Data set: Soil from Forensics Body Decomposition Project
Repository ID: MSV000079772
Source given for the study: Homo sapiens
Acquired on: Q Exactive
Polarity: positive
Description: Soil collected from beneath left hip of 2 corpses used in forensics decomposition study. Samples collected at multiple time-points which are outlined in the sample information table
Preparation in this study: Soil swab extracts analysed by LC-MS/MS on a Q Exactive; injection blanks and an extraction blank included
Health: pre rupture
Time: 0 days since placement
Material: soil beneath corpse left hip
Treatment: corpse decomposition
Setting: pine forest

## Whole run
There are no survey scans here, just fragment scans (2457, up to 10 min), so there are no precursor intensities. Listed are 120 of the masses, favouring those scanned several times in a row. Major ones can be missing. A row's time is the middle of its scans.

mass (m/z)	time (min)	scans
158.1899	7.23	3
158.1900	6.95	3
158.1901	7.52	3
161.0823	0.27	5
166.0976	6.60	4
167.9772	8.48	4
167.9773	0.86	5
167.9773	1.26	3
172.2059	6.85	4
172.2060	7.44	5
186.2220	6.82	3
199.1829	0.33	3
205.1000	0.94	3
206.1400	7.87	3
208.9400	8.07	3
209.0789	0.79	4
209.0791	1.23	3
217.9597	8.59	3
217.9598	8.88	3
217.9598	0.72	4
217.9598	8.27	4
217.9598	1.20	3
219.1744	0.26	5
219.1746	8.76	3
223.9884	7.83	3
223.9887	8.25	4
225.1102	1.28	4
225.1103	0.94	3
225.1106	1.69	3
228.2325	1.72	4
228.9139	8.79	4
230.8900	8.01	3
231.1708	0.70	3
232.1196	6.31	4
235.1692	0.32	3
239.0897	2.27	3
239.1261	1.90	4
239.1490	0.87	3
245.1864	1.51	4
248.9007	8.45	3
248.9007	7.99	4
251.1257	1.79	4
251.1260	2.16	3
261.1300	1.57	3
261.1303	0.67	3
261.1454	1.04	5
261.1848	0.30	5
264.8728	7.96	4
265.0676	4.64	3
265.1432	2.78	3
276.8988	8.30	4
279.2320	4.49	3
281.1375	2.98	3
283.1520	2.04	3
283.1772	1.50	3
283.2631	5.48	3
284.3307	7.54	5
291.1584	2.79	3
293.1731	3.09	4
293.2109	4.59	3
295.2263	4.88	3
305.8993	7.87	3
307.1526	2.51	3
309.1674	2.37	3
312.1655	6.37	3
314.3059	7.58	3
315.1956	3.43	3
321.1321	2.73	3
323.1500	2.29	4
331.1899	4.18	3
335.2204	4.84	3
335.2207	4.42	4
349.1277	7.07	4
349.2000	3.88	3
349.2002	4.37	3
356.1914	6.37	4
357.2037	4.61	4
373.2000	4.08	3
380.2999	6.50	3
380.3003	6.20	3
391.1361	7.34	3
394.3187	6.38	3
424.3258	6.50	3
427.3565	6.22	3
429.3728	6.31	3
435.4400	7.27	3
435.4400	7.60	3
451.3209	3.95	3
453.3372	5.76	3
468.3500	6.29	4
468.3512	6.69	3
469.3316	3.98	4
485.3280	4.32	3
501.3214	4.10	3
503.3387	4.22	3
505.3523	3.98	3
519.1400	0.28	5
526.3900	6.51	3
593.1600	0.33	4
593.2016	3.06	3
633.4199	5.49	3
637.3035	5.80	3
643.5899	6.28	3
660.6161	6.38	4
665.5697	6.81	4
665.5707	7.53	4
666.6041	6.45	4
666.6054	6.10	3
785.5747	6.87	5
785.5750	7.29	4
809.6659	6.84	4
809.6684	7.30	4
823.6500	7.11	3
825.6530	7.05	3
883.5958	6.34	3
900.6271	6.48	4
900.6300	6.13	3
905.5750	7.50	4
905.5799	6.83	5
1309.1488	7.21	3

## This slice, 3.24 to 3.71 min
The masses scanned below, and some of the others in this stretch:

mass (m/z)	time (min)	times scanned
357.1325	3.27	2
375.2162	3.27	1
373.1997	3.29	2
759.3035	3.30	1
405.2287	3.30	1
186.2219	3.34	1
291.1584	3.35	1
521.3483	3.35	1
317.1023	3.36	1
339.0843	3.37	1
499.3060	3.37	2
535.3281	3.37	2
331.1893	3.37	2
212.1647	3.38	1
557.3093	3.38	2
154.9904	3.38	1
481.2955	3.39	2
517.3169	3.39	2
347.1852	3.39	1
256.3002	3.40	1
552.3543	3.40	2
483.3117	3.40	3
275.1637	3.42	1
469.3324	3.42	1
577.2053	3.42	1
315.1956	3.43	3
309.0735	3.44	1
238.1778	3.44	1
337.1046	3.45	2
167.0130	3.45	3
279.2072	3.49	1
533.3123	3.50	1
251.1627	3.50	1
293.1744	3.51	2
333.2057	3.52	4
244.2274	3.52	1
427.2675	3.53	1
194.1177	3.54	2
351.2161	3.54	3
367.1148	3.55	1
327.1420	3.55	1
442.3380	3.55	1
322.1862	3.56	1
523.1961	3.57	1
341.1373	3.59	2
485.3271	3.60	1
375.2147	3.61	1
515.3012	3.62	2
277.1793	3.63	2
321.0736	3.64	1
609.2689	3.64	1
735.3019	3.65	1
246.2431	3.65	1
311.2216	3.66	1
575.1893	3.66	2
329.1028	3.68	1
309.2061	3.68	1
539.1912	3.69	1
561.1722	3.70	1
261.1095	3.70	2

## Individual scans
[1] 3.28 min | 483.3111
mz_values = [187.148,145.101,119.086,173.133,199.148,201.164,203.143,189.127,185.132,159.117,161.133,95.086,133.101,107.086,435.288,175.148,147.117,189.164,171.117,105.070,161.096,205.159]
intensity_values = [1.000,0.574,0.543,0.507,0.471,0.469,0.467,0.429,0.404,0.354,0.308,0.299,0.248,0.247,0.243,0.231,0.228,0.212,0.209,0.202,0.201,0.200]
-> Composition C30H43O5+; not identified further. Estimated probability 0.96. Class: Prenol lipids.
Peaks:
- m/z 95.086 C7H11+
- m/z 105.070 C8H9+
- m/z 107.086 C8H11+
- m/z 119.086 C9H11+
- m/z 145.101 C11H13+
- m/z 147.117 C11H15+
- m/z 159.117 C12H15+
- m/z 161.096 C11H13O+
- m/z 161.133 C12H17+
- m/z 171.117 C13H15+
- m/z 173.133 C13H17+
- m/z 175.148 C13H19+
- m/z 185.132 C14H17+
- m/z 187.148 C14H19+
- m/z 189.127 C13H17O+
- m/z 189.164 C14H21+
- m/z 199.148 C15H19+
- m/z 201.164 C15H21+
- m/z 203.143 C14H19O+
- m/z 205.159 C14H21O+
- m/z 435.288 C29H39O3+

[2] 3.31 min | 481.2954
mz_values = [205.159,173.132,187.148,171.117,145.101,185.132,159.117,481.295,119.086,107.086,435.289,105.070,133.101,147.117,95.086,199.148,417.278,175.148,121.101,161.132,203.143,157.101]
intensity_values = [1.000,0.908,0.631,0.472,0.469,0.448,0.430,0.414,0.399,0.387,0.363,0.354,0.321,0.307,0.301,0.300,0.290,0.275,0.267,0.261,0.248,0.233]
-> Composition C30H41O5+; not identified further. Estimated probability 0.99.
Peaks:
- m/z 95.086 C7H11+
- m/z 105.070 C8H9+
- m/z 107.086 C8H11+
- m/z 119.086 C9H11+
- m/z 145.101 C11H13+
- m/z 147.117 C11H15+
- m/z 157.101 C12H13+
- m/z 159.117 C12H15+
- m/z 161.132 C12H17+
- m/z 171.117 C13H15+
- m/z 173.132 C13H17+
- m/z 175.148 C13H19+
- m/z 185.132 C14H17+
- m/z 187.148 C14H19+
- m/z 199.148 C15H19+
- m/z 203.143 C14H19O+
- m/z 205.159 C14H21O+
- m/z 417.278 C29H37O2+
- m/z 435.289 C29H39O3+
- m/z 481.295 precursor

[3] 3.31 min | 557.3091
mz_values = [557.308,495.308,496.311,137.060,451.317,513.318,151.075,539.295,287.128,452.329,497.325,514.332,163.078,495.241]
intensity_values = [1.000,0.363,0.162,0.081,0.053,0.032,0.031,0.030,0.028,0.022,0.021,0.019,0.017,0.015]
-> C30H46NaO8+; most likely C30H46O8 as [M+Na]+. No structure assigned. Estimated probability 0.87.
Peaks:
- m/z 137.060 C8H9O2+
- m/z 151.075 C9H11O2+
- m/z 287.128 C17H19O4+
- m/z 451.317 C28H44NaO3+
- m/z 495.308 C29H44NaO5+
- m/z 513.318 C29H46NaO6+
- m/z 539.295 C30H44NaO7+
- m/z 557.308 precursor

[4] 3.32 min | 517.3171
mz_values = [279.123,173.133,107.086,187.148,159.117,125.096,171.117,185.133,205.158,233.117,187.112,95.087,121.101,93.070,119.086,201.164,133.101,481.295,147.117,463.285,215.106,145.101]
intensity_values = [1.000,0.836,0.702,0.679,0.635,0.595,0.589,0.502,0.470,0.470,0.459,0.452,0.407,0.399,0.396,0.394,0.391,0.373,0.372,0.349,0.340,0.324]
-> C30H45O7+; most likely C30H44O7 as [M+H]+. No structure assigned. Estimated probability 0.78.
Peaks:
- m/z 93.070 C7H9+
- m/z 107.086 C8H11+
- m/z 119.086 C9H11+
- m/z 125.096 C8H13O+
- m/z 145.101 C11H13+
- m/z 147.117 C11H15+
- m/z 159.117 C12H15+
- m/z 171.117 C13H15+
- m/z 173.133 C13H17+
- m/z 185.133 C14H17+
- m/z 187.112 C13H15O+
- m/z 187.148 C14H19+
- m/z 201.164 C15H21+
- m/z 205.158 C14H21O+
- m/z 215.106 C14H15O2+
- m/z 233.117 C14H17O3+
- m/z 279.123 C15H19O5+
- m/z 463.285 C30H39O4+
- m/z 481.295 C30H41O5+

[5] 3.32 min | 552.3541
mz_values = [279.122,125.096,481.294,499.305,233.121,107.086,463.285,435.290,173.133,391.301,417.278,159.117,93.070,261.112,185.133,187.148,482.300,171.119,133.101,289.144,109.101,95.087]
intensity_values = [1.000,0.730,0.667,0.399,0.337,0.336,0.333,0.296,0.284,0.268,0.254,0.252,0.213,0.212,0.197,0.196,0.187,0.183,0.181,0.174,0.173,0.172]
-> Elutes with scan 3, and together they fit one molecule, C30H46O8, as [M+Na]+ there and [M+NH4]+ here. That would make the ion C30H50NO8+.
Peaks:
- m/z 93.070 C7H9+
- m/z 107.086 C8H11+
- m/z 109.101 C8H13+
- m/z 125.096 C8H13O+
- m/z 159.117 C12H15+
- m/z 173.133 C13H17+
- m/z 185.133 C14H17+
- m/z 187.148 C14H19+
- m/z 233.121 C17H15N+•
- m/z 261.112 C15H17O4+
- m/z 279.122 C15H19O5+
- m/z 289.144 C17H21O4+
- m/z 391.301 C28H39O+
- m/z 417.278 C29H37O2+
- m/z 435.290 C29H39O3+
- m/z 463.285 C30H39O4+
- m/z 481.294 C30H41O5+
- m/z 499.305 C30H43O6+

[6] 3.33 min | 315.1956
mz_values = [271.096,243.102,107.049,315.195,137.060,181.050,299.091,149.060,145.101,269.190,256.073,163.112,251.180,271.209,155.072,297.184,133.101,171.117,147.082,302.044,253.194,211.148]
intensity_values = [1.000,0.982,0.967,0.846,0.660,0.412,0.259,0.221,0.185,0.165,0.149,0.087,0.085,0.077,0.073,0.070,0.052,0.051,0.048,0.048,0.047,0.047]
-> Composition C20H27O3+; not identified further. A better scan would help confirm this. Estimated probability 0.90.
Peaks:
- m/z 107.049 C7H7O+
- m/z 137.060 C8H9O2+
- m/z 145.101 C11H13+
- m/z 149.060 C9H9O2+
- m/z 163.112 C11H15O+
- m/z 171.117 C13H15+
- m/z 211.148 C16H19+
- m/z 243.102 C15H15O3+
- m/z 251.180 C19H23+
- m/z 253.194 C19H25+
- m/z 269.190 C19H25O+
- m/z 297.184 C20H25O2+
- m/z 315.195 precursor

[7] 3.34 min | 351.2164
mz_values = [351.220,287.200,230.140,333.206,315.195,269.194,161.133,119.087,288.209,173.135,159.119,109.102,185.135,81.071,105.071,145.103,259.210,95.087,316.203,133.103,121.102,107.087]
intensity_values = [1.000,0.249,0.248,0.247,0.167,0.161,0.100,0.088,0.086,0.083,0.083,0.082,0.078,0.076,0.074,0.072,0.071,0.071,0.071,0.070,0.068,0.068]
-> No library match. Formula: undetermined. Neutral losses: H2O to 333.206, 2 H2O to 315.195, CH2O2 + H2O to 287.200. Fragments with one fitting formula: 161.133 C12H17+, 109.102 C8H13+, 81.071 C6H9+.

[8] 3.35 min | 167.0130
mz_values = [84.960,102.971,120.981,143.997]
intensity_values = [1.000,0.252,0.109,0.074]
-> Likely inorganic or metal-containing ion. Estimated probability 0.80.

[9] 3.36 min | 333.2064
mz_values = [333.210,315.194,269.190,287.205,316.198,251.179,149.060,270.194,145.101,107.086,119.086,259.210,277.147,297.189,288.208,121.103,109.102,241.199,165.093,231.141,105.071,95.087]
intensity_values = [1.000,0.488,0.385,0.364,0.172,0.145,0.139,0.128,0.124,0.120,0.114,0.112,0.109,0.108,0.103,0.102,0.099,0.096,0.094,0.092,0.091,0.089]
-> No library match. Formula: undetermined. Neutral losses: H2O to 315.194, CH2O2 + H2O to 269.190. Fragments with one fitting formula: 145.101 C11H13+, 119.086 C9H11+, 109.102 C8H13+, 107.086 C8H11+.

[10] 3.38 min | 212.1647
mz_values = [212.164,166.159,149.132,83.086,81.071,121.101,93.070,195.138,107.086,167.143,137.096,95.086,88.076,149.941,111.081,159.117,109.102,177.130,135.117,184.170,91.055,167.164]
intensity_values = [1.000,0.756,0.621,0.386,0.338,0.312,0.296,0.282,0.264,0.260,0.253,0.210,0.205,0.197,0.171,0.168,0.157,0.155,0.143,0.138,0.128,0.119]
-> Composition C12H22NO2+; not identified further. Estimated probability 1.00.
Peaks:
- m/z 81.071 C6H9+
- m/z 83.086 C6H11+
- m/z 88.076 C4H10NO+
- m/z 91.055 C7H7+
- m/z 93.070 C7H9+
- m/z 95.086 C7H11+
- m/z 107.086 C8H11+
- m/z 109.102 C8H13+
- m/z 111.081 C7H11O+
- m/z 135.117 C10H15+
- m/z 137.096 C9H13O+
- m/z 149.132 C11H17+
- m/z 159.117 C12H15+
- m/z 166.159 C11H20N+
- m/z 167.143 C11H19O+
- m/z 184.170 C11H22NO+
- m/z 195.138 C12H19O2+
- m/z 212.164 precursor

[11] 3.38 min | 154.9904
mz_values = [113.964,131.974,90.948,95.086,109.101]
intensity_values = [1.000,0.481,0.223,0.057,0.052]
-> Likely iron adduct ion: FeC4H7N2O+. Estimated probability 0.92.

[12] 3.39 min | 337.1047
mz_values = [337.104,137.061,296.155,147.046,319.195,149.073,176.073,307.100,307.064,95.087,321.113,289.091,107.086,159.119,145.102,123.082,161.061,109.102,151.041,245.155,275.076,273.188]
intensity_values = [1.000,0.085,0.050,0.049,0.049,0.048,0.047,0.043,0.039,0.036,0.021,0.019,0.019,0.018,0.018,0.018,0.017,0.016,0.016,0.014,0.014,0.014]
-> Ion formula probably C18H18NaO5+. A better scan would help confirm this.

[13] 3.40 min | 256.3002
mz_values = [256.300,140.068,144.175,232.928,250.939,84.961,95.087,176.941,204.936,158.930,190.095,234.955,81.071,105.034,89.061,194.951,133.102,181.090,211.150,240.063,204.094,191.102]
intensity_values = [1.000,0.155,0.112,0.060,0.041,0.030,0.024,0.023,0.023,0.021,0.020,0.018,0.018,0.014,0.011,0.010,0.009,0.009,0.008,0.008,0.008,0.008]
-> Ion formula probably C17H38N+. A better scan would help confirm this.

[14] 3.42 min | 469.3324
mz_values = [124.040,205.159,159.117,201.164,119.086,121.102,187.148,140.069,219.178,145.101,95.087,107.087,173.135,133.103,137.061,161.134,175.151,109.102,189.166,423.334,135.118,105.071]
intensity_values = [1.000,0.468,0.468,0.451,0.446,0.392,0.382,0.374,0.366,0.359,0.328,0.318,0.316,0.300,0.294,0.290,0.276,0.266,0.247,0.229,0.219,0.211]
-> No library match. Formula: undetermined. Fragments with one fitting formula: 159.117 C12H15+, 145.101 C11H13+, 135.118 C10H15+, 119.086 C9H11+, 109.102 C8H13+, 95.087 C7H11+.

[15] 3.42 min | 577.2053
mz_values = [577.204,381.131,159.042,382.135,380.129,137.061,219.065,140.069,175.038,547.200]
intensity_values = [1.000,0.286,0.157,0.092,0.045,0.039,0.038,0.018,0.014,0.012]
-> C30H34NaO10+; most likely C30H34O10 as [M+Na]+. No structure assigned. Another ion of the same compound would help confirm this. Estimated probability 0.74.
Peaks:
- m/z 159.042 C8H8NaO2+
- m/z 175.038 C10H7O3+
- m/z 219.065 C12H11O4+
- m/z 577.204 precursor

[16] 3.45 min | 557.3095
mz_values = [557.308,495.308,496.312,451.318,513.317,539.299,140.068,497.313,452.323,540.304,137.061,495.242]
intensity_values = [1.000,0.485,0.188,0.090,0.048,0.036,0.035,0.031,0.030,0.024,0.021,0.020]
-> C30H46NaO8+; most likely C30H46O8 as [M+Na]+. No structure assigned. Estimated probability 0.88.
Peaks:
- m/z 451.318 C28H44NaO3+
- m/z 495.308 C29H44NaO5+
- m/z 513.317 C29H46NaO6+
- m/z 539.299 C30H44NaO7+
- m/z 557.308 precursor

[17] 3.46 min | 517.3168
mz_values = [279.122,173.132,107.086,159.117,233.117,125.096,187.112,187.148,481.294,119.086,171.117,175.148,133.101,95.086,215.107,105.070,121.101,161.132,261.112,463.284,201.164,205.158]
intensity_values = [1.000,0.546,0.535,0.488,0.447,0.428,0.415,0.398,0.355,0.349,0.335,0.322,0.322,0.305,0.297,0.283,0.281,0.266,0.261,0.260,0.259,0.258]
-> C30H45O7+; most likely C30H44O7 as [M+H]+. No structure assigned. Estimated probability 0.78.
Peaks:
- m/z 95.086 C7H11+
- m/z 105.070 C8H9+
- m/z 107.086 C8H11+
- m/z 119.086 C9H11+
- m/z 125.096 C8H13O+
- m/z 159.117 C12H15+
- m/z 161.132 C12H17+
- m/z 171.117 C13H15+
- m/z 173.132 C13H17+
- m/z 175.148 C13H19+
- m/z 187.112 C13H15O+
- m/z 187.148 C14H19+
- m/z 201.164 C15H21+
- m/z 205.158 C14H21O+
- m/z 215.107 C14H15O2+
- m/z 233.117 C14H17O3+
- m/z 261.112 C15H17O4+
- m/z 279.122 C15H19O5+
- m/z 463.284 C30H39O4+
- m/z 481.294 C30H41O5+

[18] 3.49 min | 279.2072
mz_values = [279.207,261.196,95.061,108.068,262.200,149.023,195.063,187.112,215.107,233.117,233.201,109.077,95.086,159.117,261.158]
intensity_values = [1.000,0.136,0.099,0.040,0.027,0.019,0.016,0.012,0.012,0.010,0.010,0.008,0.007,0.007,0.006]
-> Composition C16H27N2O2+; not identified further. Estimated probability 0.97.
Peaks:
- m/z 95.061 C5H7N2+
- m/z 95.086 C7H11+
- m/z 108.068 C6H8N2+•
- m/z 109.077 C6H9N2+
- m/z 159.117 C12H15+
- m/z 187.112 C13H15O+
- m/z 233.201 C15H25N2+
- m/z 261.196 C16H25N2O+
- m/z 279.207 precursor

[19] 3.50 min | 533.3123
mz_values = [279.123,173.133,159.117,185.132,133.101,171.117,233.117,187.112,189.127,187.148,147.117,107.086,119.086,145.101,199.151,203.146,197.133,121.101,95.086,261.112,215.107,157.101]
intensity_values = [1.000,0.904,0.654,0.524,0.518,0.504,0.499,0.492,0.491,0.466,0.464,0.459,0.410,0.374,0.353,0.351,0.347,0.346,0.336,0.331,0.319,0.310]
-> C30H45O8+; most likely C30H44O8 as [M+H]+. No structure assigned. Estimated probability 0.91.
Peaks:
- m/z 95.086 C7H11+
- m/z 107.086 C8H11+
- m/z 119.086 C9H11+
- m/z 145.101 C11H13+
- m/z 147.117 C11H15+
- m/z 157.101 C12H13+
- m/z 159.117 C12H15+
- m/z 171.117 C13H15+
- m/z 173.133 C13H17+
- m/z 185.132 C14H17+
- m/z 187.112 C13H15O+
- m/z 187.148 C14H19+
- m/z 189.127 C13H17O+
- m/z 197.133 C15H17+
- m/z 215.107 C14H15O2+
- m/z 233.117 C14H17O3+
- m/z 261.112 C15H17O4+
- m/z 279.123 C15H19O5+

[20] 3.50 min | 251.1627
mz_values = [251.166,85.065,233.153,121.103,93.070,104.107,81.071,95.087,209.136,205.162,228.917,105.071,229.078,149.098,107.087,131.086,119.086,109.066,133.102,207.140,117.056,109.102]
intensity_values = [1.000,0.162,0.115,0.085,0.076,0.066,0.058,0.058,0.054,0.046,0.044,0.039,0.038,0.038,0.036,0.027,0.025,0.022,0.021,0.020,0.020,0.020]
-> Composition C15H23O3+; not identified further. Estimated probability 0.95.
Peaks:
- m/z 81.071 C6H9+
- m/z 85.065 C5H9O+
- m/z 93.070 C7H9+
- m/z 95.087 C7H11+
- m/z 107.087 C8H11+
- m/z 109.066 C7H9O+
- m/z 109.102 C8H13+
- m/z 117.056 C5H9O3+
- m/z 119.086 C9H11+
- m/z 131.086 C10H11+
- m/z 233.153 C15H21O2+
- m/z 251.166 precursor

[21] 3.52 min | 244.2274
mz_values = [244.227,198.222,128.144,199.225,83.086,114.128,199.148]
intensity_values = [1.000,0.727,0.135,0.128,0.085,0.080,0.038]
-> C14H30NO2+; most likely C14H29NO2 as [M+H]+. No structure assigned. Estimated probability 0.96. Class: Carboxylic acids and derivatives.
Peaks:
- m/z 83.086 C6H11+
- m/z 114.128 C7H16N+
- m/z 128.144 C8H18N+
- m/z 198.222 C13H28N+
- m/z 244.227 precursor

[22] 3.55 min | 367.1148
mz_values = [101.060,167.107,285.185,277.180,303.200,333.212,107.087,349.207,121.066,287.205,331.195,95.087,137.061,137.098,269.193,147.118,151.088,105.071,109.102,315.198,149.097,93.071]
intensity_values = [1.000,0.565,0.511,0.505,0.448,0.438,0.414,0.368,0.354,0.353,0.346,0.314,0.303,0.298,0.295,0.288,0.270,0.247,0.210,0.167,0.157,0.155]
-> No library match. Formula: undetermined. Fragments with one fitting formula: 149.097 C10H13O+, 147.118 C11H15+, 109.102 C8H13+, 105.071 C8H9+, 93.071 C7H9+.

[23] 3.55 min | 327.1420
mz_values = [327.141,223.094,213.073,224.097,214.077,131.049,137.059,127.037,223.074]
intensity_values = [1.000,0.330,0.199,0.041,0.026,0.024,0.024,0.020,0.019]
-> C14H24NaO7+; most likely C14H24O7 as [M+Na]+. No structure assigned. Estimated probability 0.95.
Ranked candidates for C14H24O7 [M+Na]+:
- 0.35 CCOC(=O)CC(C)OC(=O)CC(C)OC(=O)CC(C)O
- 0.65 other
Peaks:
- m/z 127.037 C4H8NaO3+
- m/z 131.049 C9H7O+
- m/z 137.059 C8H9O2+
- m/z 213.073 C8H14NaO5+
- m/z 223.094 C10H16NaO4+
- m/z 327.141 precursor

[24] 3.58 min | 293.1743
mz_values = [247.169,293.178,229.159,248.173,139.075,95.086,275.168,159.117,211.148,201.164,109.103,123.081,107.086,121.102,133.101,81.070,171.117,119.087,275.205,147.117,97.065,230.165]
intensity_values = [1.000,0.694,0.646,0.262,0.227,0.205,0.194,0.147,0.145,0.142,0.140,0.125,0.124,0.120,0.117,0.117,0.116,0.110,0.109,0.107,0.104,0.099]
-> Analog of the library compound (CC(C(=O)O)=C1CCC2(C)CCC(O)C(C)C2C1=O); mass difference +26.0157, +C2H2. That gives C17H24O4 ([M+H]+). The scaffold is a hypothesis.
Peaks:
- m/z 81.070 C6H9+
- m/z 95.086 C7H11+
- m/z 97.065 C6H9O+
- m/z 107.086 C8H11+
- m/z 123.081 C8H11O+
- m/z 139.075 C8H11O2+
- m/z 147.117 C11H15+
- m/z 159.117 C12H15+
- m/z 171.117 C13H15+
- m/z 201.164 C15H21+
- m/z 211.148 C16H19+
- m/z 229.159 C16H21O+
- m/z 247.169 C16H23O2+
- m/z 293.178 precursor

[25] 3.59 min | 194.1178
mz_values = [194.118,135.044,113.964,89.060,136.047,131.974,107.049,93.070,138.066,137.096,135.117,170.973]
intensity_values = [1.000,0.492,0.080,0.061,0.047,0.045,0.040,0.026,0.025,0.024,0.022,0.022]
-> Composition C11H16NO2+; not identified further. Estimated probability 0.99.
Peaks:
- m/z 93.070 C7H9+
- m/z 107.049 C7H7O+
- m/z 135.044 C8H7O2+
- m/z 135.117 C10H15+
- m/z 137.096 C9H13O+
- m/z 194.118 precursor

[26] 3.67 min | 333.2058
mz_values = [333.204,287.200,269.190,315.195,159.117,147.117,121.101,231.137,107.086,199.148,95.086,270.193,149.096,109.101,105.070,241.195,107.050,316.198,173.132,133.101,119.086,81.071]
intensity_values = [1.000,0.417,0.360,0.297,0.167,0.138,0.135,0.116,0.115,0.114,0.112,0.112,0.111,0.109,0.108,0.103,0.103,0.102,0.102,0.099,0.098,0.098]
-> Composition C20H29O4+; not identified further. Estimated probability 1.00.
Peaks:
- m/z 81.071 C6H9+
- m/z 95.086 C7H11+
- m/z 105.070 C8H9+
- m/z 107.050 C7H7O+
- m/z 107.086 C8H11+
- m/z 109.101 C8H13+
- m/z 119.086 C9H11+
- m/z 147.117 C11H15+
- m/z 149.096 C10H13O+
- m/z 159.117 C12H15+
- m/z 173.132 C13H17+
- m/z 199.148 C15H19+
- m/z 231.137 C15H19O2+
- m/z 241.195 C18H25+
- m/z 269.190 C19H25O+
- m/z 287.200 C19H27O2+
- m/z 315.195 C20H27O3+
- m/z 333.204 precursor

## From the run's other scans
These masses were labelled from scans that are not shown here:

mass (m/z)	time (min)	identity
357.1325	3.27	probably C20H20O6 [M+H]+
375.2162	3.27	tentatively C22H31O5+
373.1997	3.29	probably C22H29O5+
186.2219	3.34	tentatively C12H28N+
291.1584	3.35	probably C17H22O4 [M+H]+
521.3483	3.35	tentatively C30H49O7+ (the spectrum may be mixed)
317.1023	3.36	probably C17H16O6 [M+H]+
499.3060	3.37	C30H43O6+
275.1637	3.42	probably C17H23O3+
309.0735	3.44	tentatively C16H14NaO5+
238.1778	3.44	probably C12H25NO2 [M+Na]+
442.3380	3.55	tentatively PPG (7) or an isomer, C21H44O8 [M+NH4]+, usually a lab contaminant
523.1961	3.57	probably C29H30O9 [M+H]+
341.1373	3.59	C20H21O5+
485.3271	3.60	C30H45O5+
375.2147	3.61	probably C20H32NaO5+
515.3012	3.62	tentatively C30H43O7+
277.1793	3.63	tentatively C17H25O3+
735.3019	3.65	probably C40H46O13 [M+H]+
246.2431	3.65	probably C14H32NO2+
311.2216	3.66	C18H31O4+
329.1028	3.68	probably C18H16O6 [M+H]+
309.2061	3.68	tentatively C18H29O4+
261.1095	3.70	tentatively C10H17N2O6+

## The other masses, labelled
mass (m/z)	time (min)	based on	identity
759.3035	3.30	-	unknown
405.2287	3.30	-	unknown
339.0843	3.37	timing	probably [M+Na]+ of the molecule that gives 317.1023 (C17H16O6)
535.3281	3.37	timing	probably [M+H]+ of the molecule that gives 557.3093 (C30H46O8)
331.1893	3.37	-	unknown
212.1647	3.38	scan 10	C12H22NO2+
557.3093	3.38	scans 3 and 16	probably C30H46O8 [M+Na]+
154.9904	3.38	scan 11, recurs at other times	probably an iron adduct ion (perhaps background, or a peak's tail)
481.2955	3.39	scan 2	C30H41O5+
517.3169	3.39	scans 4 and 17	probably C30H44O7 [M+H]+
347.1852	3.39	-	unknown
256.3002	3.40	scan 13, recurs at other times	tentatively C17H38N+ (perhaps background, or a peak's tail)
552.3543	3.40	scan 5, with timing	probably [M+NH4]+ of the molecule that gives 557.3093 (C30H46O8)
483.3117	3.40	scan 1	C30H43O5+
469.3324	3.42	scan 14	unknown
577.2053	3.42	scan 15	probably C30H34O10 [M+Na]+
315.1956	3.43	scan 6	probably C20H27O3+
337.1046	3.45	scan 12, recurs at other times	tentatively C18H18NaO5+ (perhaps background, or a peak's tail)
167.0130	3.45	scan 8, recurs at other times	probably an inorganic or metal-containing ion (perhaps background, or a peak's tail)
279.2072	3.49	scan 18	C16H27N2O2+
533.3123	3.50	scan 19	probably C30H44O8 [M+H]+
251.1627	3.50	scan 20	C15H23O3+
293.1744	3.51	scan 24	probably C17H24O4 [M+H]+
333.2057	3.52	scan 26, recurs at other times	C20H29O4+ (perhaps background, or a peak's tail)
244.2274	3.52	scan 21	probably C14H29NO2 [M+H]+
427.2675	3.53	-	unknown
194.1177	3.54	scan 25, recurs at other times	C11H16NO2+ (perhaps background, or a peak's tail)
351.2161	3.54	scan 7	unknown
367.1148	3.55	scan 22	unknown
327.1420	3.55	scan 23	probably C14H24O7 [M+Na]+
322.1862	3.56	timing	probably [M+NH4]+ of the molecule that gives 327.1420 (C14H24O7)
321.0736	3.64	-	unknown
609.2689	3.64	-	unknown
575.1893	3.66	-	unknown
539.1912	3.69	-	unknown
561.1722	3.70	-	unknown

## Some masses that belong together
- At 3.36 min, 2 masses probably come from one molecule, C17H16O6: 317.1023 [M+H]+ and 339.0843 [M+Na]+.
- At 3.38 min, 3 masses probably come from one molecule, C30H46O8: 557.3093 [M+Na]+, 535.3281 [M+H]+ and 552.3543 [M+NH4]+.
- At 3.55 min, 2 masses probably come from one molecule, C14H24O7: 327.1420 [M+Na]+ and 322.1862 [M+NH4]+.